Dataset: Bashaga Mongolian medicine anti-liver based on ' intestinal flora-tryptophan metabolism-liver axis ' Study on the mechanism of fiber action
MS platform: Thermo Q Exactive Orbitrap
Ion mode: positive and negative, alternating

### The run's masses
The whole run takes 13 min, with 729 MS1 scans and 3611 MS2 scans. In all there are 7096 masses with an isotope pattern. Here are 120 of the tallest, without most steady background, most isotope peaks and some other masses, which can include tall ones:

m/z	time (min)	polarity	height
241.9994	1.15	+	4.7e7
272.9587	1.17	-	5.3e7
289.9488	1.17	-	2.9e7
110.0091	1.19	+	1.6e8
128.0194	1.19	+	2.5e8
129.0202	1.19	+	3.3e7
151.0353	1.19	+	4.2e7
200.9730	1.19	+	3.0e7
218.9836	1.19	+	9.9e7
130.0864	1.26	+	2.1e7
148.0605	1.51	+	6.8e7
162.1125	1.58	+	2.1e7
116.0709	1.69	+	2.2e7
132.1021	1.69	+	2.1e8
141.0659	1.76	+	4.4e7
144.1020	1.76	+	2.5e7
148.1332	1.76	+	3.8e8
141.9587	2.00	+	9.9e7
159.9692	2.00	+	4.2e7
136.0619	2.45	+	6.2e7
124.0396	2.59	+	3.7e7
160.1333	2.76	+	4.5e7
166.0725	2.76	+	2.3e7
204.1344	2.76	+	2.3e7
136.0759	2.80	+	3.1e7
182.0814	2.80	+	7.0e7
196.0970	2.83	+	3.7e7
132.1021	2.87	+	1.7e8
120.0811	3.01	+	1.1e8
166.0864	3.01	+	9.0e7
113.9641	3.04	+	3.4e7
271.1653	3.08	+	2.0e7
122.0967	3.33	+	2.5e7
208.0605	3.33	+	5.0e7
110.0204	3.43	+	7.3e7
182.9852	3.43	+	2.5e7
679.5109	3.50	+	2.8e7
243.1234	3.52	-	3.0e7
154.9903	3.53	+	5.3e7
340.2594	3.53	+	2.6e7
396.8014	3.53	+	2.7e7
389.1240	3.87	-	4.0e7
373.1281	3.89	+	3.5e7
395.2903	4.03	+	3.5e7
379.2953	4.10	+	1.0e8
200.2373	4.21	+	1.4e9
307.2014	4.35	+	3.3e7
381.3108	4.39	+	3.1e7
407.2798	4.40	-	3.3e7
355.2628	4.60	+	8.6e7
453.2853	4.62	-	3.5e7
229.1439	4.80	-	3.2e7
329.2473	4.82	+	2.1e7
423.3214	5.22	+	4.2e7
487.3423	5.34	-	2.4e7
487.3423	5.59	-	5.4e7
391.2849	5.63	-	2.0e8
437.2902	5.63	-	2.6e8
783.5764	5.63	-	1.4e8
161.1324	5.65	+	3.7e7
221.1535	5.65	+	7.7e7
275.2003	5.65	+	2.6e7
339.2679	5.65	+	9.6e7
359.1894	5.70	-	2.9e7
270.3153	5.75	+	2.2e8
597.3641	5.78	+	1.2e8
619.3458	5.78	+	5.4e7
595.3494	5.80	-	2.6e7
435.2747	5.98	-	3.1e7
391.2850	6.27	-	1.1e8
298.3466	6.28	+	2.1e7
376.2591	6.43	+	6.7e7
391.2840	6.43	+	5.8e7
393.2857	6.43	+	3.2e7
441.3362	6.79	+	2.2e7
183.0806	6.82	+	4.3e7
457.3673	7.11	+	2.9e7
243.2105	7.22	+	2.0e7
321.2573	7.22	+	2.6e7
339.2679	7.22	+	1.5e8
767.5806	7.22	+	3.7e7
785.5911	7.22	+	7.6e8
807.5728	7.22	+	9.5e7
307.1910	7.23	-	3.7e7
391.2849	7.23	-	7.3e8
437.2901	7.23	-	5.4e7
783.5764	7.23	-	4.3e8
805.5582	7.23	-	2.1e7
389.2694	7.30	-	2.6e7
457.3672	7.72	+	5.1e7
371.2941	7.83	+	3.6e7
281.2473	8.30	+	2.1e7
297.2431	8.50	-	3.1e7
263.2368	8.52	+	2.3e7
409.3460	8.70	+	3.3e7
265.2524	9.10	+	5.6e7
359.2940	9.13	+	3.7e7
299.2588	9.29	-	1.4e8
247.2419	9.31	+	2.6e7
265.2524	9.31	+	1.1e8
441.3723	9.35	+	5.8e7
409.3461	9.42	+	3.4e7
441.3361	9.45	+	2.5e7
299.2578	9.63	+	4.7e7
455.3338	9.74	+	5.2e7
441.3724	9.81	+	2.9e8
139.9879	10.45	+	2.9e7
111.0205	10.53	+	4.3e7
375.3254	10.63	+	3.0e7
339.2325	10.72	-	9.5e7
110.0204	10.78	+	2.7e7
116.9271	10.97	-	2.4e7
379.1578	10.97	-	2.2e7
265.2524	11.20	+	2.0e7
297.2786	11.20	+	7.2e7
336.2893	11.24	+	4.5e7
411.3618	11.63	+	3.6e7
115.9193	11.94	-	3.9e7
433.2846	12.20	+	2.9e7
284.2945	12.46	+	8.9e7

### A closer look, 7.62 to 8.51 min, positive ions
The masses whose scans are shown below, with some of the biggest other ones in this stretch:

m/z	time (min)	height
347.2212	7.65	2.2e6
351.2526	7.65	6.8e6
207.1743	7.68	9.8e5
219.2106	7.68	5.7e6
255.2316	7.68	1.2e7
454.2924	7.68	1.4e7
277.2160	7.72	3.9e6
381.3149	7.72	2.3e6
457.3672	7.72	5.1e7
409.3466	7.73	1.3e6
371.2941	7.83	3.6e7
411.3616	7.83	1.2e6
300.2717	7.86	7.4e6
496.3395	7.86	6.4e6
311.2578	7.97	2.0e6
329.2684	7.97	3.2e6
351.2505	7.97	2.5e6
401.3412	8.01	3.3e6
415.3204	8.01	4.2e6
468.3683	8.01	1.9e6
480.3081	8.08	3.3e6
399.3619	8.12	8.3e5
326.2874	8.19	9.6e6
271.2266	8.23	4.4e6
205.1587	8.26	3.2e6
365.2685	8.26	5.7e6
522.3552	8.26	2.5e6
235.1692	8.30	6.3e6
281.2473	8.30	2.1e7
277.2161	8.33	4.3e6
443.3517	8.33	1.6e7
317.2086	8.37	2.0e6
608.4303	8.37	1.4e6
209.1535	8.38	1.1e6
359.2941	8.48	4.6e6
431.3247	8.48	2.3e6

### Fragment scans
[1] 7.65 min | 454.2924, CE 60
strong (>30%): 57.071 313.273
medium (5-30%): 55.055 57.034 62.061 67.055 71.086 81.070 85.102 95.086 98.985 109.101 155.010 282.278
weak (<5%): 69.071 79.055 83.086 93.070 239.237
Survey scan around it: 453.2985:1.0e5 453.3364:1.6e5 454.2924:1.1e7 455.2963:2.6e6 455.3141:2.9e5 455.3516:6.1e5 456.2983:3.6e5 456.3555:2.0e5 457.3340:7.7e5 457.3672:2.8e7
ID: LPE 16:0, C21H44NO7P, [M+H]+; lysophosphatidylethanolamine by its class-specific fragments.
Peak assignments:
- 109.101 C8H13+
- 98.985 H4O4P+
- 95.086 C7H11+
- 85.102 C6H13+
- 81.070 C6H9+
- 71.086 C5H11+
- 67.055 C5H7+
- 62.061 C2H8NO+
- 57.071 C4H9+
- 57.034 C3H5O+
- 55.055 C4H7+

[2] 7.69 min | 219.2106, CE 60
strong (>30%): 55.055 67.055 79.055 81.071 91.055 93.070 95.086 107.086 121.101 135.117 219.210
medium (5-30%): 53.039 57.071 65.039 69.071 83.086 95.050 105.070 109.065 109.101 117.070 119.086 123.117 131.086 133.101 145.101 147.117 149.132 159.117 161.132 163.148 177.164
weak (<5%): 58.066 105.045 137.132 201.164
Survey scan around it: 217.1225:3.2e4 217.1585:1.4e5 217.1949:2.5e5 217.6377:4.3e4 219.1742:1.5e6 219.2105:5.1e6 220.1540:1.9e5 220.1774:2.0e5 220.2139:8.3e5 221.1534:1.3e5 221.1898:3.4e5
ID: The ion is C16H27+.
Candidates for C16H28O [M+H-H2O]+, with the chance of each:
- 1-(2-ethylcyclopropyl)undeca-2,4-dien-6-ol, CCCCCC(O)C=CC=CCC1CC1CC, p=0.08
- CCC=CCC=CC=CC(O)CCCCCC (in silico), p=0.04
- something else, p=0.88
Peak assignments:
- 219.210 C16H27+ (precursor)
- 177.164 C13H21+ (loss of C3H6)
- 163.148 C12H19+ (loss of C4H8)
- 149.132 C11H17+ (loss of C5H10)
- 147.117 C11H15+ (loss of C5H12)
- 135.117 C10H15+ (loss of C6H12)
- 133.101 C10H13+ (loss of C6H14)
- 123.117 C9H15+ (loss of C7H12)
- 121.101 C9H13+ (loss of C7H14)
- 119.086 C9H11+
- 109.101 C8H13+
- 107.086 C8H11+
- 105.070 C8H9+
- 95.086 C7H11+
- 93.070 C7H9+
- 91.055 C7H7+
- 83.086 C6H11+
- 81.071 C6H9+
- 79.055 C6H7+
- 69.071 C5H9+
- 67.055 C5H7+
- 65.039 C5H5+
- 57.071 C4H9+
- 55.055 C4H7+
- 53.039 C4H5+

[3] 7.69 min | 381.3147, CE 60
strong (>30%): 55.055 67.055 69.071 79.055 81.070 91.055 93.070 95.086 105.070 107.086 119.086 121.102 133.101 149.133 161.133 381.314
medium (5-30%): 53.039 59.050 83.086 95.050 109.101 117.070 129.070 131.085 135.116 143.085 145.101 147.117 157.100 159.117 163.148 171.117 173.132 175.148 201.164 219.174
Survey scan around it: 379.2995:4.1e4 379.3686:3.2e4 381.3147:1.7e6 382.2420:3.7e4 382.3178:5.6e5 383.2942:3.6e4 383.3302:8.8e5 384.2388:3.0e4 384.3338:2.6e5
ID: The ion is C27H41O+.
Candidates, with the chance of each:
- C=C(C)C=CC=C(C)C1=CCC2C3CCC4CC(O)CCC4(C)C3CCC12C as [M+H]+, p=0.18
- Secalciferol, C=C1CCC(O)CC1=CC=C1CCCC2(C)C1CCC2C(C)CCC(O)C(C)(C)O as [M+H-2H2O]+, p=0.04
- something else, p=0.78
Peak assignments:
- 381.314 C27H41O+ (precursor)
- 201.164 C15H21+
- 173.132 C13H17+
- 171.117 C13H15+
- 161.133 C12H17+
- 159.117 C12H15+
- 149.133 C11H17+
- 147.117 C11H15+
- 145.101 C11H13+
- 143.085 C11H11+
- 135.116 C10H15+
- 133.101 C10H13+
- 131.085 C10H11+
- 129.070 C10H9+
- 121.102 C9H13+
- 119.086 C9H11+
- 117.070 C9H9+
- 109.101 C8H13+
- 107.086 C8H11+
- 105.070 C8H9+
- 95.086 C7H11+
- 95.050 C6H7O+
- 93.070 C7H9+
- 91.055 C7H7+
- 83.086 C6H11+
- 81.070 C6H9+
- 79.055 C6H7+
- 69.071 C5H9+
- 67.055 C5H7+
- 59.050 C3H7O+
- 55.055 C4H7+
- 53.039 C4H5+

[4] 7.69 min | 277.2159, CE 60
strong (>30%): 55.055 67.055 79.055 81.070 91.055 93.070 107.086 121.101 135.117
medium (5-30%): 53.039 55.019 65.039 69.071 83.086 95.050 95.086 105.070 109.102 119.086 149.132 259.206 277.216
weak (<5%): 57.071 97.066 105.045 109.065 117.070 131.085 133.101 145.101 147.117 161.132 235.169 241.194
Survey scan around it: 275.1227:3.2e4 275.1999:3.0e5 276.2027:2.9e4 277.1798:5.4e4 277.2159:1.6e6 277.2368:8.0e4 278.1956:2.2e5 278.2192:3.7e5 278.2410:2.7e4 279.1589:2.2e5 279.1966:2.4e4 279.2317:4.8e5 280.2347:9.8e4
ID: The ion is C18H29O2+.
Peak assignments:
- 277.216 C18H29O2+ (precursor)
- 259.206 C18H27O+ (loss of H2O)
- 149.132 C11H17+
- 135.117 C10H15+
- 121.101 C9H13+
- 119.086 C9H11+
- 109.102 C8H13+
- 107.086 C8H11+
- 105.070 C8H9+
- 95.086 C7H11+
- 95.050 C6H7O+
- 93.070 C7H9+
- 91.055 C7H7+
- 83.086 C6H11+
- 81.070 C6H9+
- 79.055 C6H7+
- 69.071 C5H9+
- 67.055 C5H7+
- 65.039 C5H5+
- 55.055 C4H7+
- 55.019 C3H3O+
- 53.039 C4H5+

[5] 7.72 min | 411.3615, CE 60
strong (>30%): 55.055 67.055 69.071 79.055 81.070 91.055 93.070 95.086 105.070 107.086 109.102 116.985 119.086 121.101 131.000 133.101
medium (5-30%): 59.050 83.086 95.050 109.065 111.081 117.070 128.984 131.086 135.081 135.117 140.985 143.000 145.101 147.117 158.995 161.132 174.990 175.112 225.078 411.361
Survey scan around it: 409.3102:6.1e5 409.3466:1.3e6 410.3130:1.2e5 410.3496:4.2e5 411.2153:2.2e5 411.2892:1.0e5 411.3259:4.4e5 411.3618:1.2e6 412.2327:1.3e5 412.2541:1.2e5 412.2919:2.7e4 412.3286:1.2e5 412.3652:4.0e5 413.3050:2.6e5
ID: The ion is C29H47O+.
Peak assignments:
- 411.361 C29H47O+ (precursor)
- 175.112 C12H15O+
- 147.117 C11H15+
- 145.101 C11H13+
- 135.117 C10H15+
- 135.081 C9H11O+
- 133.101 C10H13+
- 131.086 C10H11+
- 121.101 C9H13+
- 119.086 C9H11+
- 117.070 C9H9+
- 111.081 C7H11O+
- 109.102 C8H13+
- 109.065 C7H9O+
- 107.086 C8H11+
- 105.070 C8H9+
- 95.086 C7H11+
- 95.050 C6H7O+
- 93.070 C7H9+
- 91.055 C7H7+
- 83.086 C6H11+
- 81.070 C6H9+
- 79.055 C6H7+
- 69.071 C5H9+
- 67.055 C5H7+
- 59.050 C3H7O+
- 55.055 C4H7+

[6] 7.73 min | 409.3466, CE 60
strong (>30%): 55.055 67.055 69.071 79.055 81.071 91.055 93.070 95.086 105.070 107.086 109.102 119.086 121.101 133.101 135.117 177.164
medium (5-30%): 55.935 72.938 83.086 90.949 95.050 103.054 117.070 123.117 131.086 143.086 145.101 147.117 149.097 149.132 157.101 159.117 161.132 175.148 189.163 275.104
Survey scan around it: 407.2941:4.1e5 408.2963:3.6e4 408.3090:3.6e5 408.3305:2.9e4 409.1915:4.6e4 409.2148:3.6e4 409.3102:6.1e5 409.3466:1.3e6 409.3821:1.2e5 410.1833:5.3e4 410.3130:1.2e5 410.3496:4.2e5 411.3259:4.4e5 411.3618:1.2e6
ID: The ion is C29H45O+.
Peak assignments:
- 177.164 C13H21+
- 175.148 C13H19+
- 159.117 C12H15+
- 157.101 C12H13+
- 149.097 C10H13O+
- 147.117 C11H15+
- 145.101 C11H13+
- 143.086 C11H11+
- 135.117 C10H15+
- 133.101 C10H13+
- 131.086 C10H11+
- 123.117 C9H15+
- 121.101 C9H13+
- 119.086 C9H11+
- 117.070 C9H9+
- 109.102 C8H13+
- 107.086 C8H11+
- 105.070 C8H9+
- 103.054 C8H7+
- 95.086 C7H11+
- 95.050 C6H7O+
- 93.070 C7H9+
- 91.055 C7H7+
- 83.086 C6H11+
- 81.071 C6H9+
- 79.055 C6H7+
- 69.071 C5H9+
- 67.055 C5H7+
- 55.055 C4H7+

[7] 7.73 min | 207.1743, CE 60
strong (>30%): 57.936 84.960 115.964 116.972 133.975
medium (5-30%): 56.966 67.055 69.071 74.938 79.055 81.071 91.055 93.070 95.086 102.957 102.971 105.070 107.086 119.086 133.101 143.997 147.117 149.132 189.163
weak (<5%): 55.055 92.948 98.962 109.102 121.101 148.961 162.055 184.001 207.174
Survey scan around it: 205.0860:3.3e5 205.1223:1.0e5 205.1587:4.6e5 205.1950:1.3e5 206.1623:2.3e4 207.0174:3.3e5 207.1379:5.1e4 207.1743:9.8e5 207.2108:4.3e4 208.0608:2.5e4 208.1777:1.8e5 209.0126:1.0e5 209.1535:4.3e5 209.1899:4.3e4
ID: Likely formula C14H22O ([M+H]+, ion C14H23O+). Some main peaks are unassigned, so the spectrum may be mixed.

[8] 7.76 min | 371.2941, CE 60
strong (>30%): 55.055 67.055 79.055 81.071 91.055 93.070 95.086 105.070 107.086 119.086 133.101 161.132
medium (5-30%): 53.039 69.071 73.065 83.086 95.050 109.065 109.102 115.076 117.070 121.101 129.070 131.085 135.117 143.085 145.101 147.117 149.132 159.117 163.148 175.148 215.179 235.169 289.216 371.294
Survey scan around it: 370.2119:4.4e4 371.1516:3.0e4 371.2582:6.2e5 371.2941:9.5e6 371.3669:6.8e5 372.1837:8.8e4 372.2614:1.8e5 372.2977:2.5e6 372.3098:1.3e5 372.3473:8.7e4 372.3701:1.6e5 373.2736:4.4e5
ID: The ion is C25H39O2+. Likely class: Steroids and steroid derivatives.
Candidates for C25H42O4 [M+H-2H2O]+, with the chance of each:
- Methyl Deoxycholate, COC(=O)CCC(C)C1CCC2C3CCC4CC(O)CCC4(C)C3CC(O)C12C, p=0.08
- COC(=O)CCC(C)C1CCC2C3CCC4CC(O)CCC4(C)C3C(O)CC12C, p=0.03
- something else, p=0.89
Peak assignments:
- 371.294 C25H39O2+ (precursor)
- 163.148 C12H19+
- 161.132 C12H17+
- 159.117 C12H15+
- 149.132 C11H17+
- 147.117 C11H15+
- 145.101 C11H13+
- 143.085 C11H11+
- 135.117 C10H15+
- 133.101 C10H13+
- 131.085 C10H11+
- 129.070 C10H9+
- 121.101 C9H13+
- 119.086 C9H11+
- 117.070 C9H9+
- 115.076 C6H11O2+
- 109.102 C8H13+
- 109.065 C7H9O+
- 107.086 C8H11+
- 105.070 C8H9+
- 95.086 C7H11+
- 95.050 C6H7O+
- 93.070 C7H9+
- 91.055 C7H7+
- 83.086 C6H11+
- 81.071 C6H9+
- 79.055 C6H7+
- 73.065 C4H9O+
- 69.071 C5H9+
- 67.055 C5H7+
- 55.055 C4H7+
- 53.039 C4H5+

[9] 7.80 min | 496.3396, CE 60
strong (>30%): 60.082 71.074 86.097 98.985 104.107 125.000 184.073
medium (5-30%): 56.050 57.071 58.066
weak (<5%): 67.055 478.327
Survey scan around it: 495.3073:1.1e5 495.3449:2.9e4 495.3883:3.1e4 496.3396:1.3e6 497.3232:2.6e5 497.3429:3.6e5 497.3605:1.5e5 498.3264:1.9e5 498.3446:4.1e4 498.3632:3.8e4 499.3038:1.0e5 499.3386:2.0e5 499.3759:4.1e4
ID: Lipid: LPC 16:0 (C24H50NO7P, [M+H]+).
Peak assignments:
- 184.073 C5H15NO4P+
- 125.000 C2H6O4P+
- 104.107 C5H14NO+
- 98.985 H4O4P+
- 86.097 C5H12N+
- 60.082 C3H10N+
- 58.066 C3H8N+
- 57.071 C4H9+
- 56.050 C3H6N+

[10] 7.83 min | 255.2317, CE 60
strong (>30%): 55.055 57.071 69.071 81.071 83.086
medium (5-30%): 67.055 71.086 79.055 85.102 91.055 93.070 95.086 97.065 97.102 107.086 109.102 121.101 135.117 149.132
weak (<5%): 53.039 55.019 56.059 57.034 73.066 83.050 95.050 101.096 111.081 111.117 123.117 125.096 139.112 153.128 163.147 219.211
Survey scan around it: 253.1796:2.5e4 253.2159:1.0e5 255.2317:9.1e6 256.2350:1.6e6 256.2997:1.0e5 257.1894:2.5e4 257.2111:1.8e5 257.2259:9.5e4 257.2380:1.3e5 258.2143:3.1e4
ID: The ion is C16H31O2+. Likely class: Fatty Acyls.
Peak assignments:
- 135.117 C10H15+
- 121.101 C9H13+
- 109.102 C8H13+
- 107.086 C8H11+
- 97.102 C7H13+
- 97.065 C6H9O+
- 95.086 C7H11+
- 93.070 C7H9+
- 91.055 C7H7+
- 85.102 C6H13+
- 83.086 C6H11+
- 81.071 C6H9+
- 79.055 C6H7+
- 71.086 C5H11+
- 69.071 C5H9+
- 67.055 C5H7+
- 57.071 C4H9+
- 57.034 C3H5O+
- 55.055 C4H7+

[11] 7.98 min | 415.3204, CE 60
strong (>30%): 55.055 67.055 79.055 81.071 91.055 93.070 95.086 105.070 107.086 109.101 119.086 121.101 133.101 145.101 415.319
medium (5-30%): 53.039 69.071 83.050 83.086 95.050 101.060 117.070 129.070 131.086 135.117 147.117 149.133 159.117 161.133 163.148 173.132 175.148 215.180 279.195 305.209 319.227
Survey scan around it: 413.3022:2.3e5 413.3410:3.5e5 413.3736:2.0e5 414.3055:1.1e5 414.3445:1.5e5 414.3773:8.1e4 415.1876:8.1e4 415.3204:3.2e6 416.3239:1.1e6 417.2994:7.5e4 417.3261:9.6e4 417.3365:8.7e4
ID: The ion is C27H43O3+.
Peak assignments:
- 415.319 C27H43O3+ (precursor)
- 215.180 C16H23+
- 175.148 C13H19+
- 173.132 C13H17+
- 163.148 C12H19+
- 161.133 C12H17+
- 159.117 C12H15+
- 149.133 C11H17+
- 147.117 C11H15+
- 145.101 C11H13+
- 135.117 C10H15+
- 133.101 C10H13+
- 131.086 C10H11+
- 129.070 C10H9+
- 121.101 C9H13+
- 119.086 C9H11+
- 117.070 C9H9+
- 109.101 C8H13+
- 107.086 C8H11+
- 105.070 C8H9+
- 101.060 C5H9O2+
- 95.086 C7H11+
- 95.050 C6H7O+
- 93.070 C7H9+
- 91.055 C7H7+
- 83.086 C6H11+
- 83.050 C5H7O+
- 81.071 C6H9+
- 79.055 C6H7+
- 69.071 C5H9+
- 67.055 C5H7+
- 55.055 C4H7+
- 53.039 C4H5+

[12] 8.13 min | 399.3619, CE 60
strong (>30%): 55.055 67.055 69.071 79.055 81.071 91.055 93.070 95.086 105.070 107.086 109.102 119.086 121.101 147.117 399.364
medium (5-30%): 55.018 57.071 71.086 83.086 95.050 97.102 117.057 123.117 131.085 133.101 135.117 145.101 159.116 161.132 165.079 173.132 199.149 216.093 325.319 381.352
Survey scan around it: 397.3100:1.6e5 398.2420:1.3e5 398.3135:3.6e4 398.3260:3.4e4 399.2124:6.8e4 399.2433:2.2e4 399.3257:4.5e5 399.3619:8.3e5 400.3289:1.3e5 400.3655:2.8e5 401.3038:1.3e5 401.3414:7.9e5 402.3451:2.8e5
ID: Likely formula C28H46O ([M+H]+, ion C28H47O+).
Candidates for C28H46O [M+H]+, with the chance of each:
- Dihydrotachysterol, CC1CCC(O)CC1=CC=C1CCCC2(C)C1CCC2C(C)C=CC(C)C(C)C, p=0.20
- CC(C)CC=CC(C)C1CCC2C3=CCC4C(C)C(O)CCC4(C)C3CCC21C, p=0.14
- campesta-7,22E-dien-3beta-ol, CC(C)C(C)C=CC(C)C1CCC2C3=CCC4CC(O)CCC4(C)C3CCC21C, p=0.07
- something else, p=0.59
Peak assignments:
- 399.364 C28H47O+ (precursor)
- 381.352 C28H45+ (loss of H2O)
- 199.149 C15H19+
- 173.132 C13H17+
- 161.132 C12H17+
- 147.117 C11H15+
- 145.101 C11H13+
- 135.117 C10H15+
- 133.101 C10H13+
- 131.085 C10H11+
- 123.117 C9H15+
- 121.101 C9H13+
- 119.086 C9H11+
- 109.102 C8H13+
- 107.086 C8H11+
- 105.070 C8H9+
- 97.102 C7H13+
- 95.086 C7H11+
- 95.050 C6H7O+
- 93.070 C7H9+
- 91.055 C7H7+
- 83.086 C6H11+
- 81.071 C6H9+
- 79.055 C6H7+
- 71.086 C5H11+
- 69.071 C5H9+
- 67.055 C5H7+
- 57.071 C4H9+
- 55.055 C4H7+
- 55.018 C3H3O+

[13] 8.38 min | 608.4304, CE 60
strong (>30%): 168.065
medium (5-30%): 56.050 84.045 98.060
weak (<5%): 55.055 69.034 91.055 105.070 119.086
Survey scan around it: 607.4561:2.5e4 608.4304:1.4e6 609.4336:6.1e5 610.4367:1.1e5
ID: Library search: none. No confident formula. Small ions: 98.060 C5H8NO+, 84.045 C4H6NO+.

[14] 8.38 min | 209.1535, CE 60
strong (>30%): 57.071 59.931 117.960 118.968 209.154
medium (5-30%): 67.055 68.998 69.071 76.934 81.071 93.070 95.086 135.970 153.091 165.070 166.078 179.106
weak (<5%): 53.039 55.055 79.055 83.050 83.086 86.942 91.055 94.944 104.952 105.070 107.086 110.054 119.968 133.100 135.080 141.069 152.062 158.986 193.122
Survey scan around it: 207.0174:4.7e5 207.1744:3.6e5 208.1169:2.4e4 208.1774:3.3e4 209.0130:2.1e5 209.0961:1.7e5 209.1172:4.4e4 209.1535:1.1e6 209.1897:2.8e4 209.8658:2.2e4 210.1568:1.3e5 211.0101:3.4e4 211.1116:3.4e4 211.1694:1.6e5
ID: Tentative composition C13H21O2+. The call may need more than this one scan. Some main peaks are unassigned, so the spectrum may be mixed.

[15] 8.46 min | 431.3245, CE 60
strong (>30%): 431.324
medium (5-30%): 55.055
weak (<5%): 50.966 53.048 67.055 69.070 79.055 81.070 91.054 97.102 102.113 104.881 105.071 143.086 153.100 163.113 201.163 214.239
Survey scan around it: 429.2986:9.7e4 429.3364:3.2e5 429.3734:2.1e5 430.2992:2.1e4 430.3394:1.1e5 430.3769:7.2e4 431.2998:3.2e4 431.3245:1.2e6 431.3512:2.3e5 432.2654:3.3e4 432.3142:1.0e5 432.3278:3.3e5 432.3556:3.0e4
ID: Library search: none. No confident formula. Small ions: 163.113 C11H15O+, 143.086 C11H11+, 105.071 C8H9+, 97.102 C7H13+, 91.054 C7H7+, 81.070 C6H9+, 79.055 C6H7+, 69.070 C5H9+. Possible markers: 91.054 (benzyl or tropylium).

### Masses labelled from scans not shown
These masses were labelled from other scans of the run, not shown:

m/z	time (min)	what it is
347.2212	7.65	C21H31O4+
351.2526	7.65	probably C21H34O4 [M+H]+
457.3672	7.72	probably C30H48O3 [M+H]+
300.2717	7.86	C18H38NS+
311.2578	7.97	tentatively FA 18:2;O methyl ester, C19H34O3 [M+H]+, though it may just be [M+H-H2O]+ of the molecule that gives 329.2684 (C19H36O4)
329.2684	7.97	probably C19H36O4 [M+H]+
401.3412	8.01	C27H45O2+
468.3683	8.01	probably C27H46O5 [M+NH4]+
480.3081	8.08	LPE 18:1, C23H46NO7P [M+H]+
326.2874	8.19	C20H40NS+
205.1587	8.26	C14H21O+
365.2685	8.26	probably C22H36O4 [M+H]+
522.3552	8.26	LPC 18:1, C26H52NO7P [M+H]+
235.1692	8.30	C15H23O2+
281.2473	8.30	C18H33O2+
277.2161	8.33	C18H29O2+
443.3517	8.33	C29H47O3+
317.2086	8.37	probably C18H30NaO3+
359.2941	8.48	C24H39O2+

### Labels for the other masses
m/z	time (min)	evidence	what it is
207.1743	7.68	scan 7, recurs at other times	probably C14H22O [M+H]+ (the spectrum may be mixed) (perhaps background, or a peak's tail)
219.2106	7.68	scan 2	C16H27+
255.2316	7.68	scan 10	C16H31O2+
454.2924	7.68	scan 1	LPE 16:0, C21H44NO7P [M+H]+
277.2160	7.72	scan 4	C18H29O2+
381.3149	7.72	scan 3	C27H41O+
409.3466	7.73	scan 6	C29H45O+
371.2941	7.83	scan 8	C25H39O2+
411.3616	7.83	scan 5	C29H47O+
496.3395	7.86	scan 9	LPC 16:0, C24H50NO7P [M+H]+
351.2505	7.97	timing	probably [M+Na]+ of the molecule that gives 329.2684 (C19H36O4)
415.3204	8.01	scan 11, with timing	probably [M+H-2H2O]+ of the molecule that gives 468.3683 (C27H46O5)
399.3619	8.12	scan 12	probably C28H46O [M+H]+
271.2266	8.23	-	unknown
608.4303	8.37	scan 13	unknown
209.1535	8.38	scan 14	tentatively C13H21O2+ (the spectrum may be mixed)
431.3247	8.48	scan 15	unknown

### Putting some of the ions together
- At 7.97 min, 2 masses probably come from one molecule, C19H36O4: 329.2684 [M+H]+ and 351.2505 [M+Na]+.
- At 8.01 min, 2 masses probably come from one molecule, C27H46O5: 468.3683 [M+NH4]+ and 415.3204 [M+H-2H2O]+.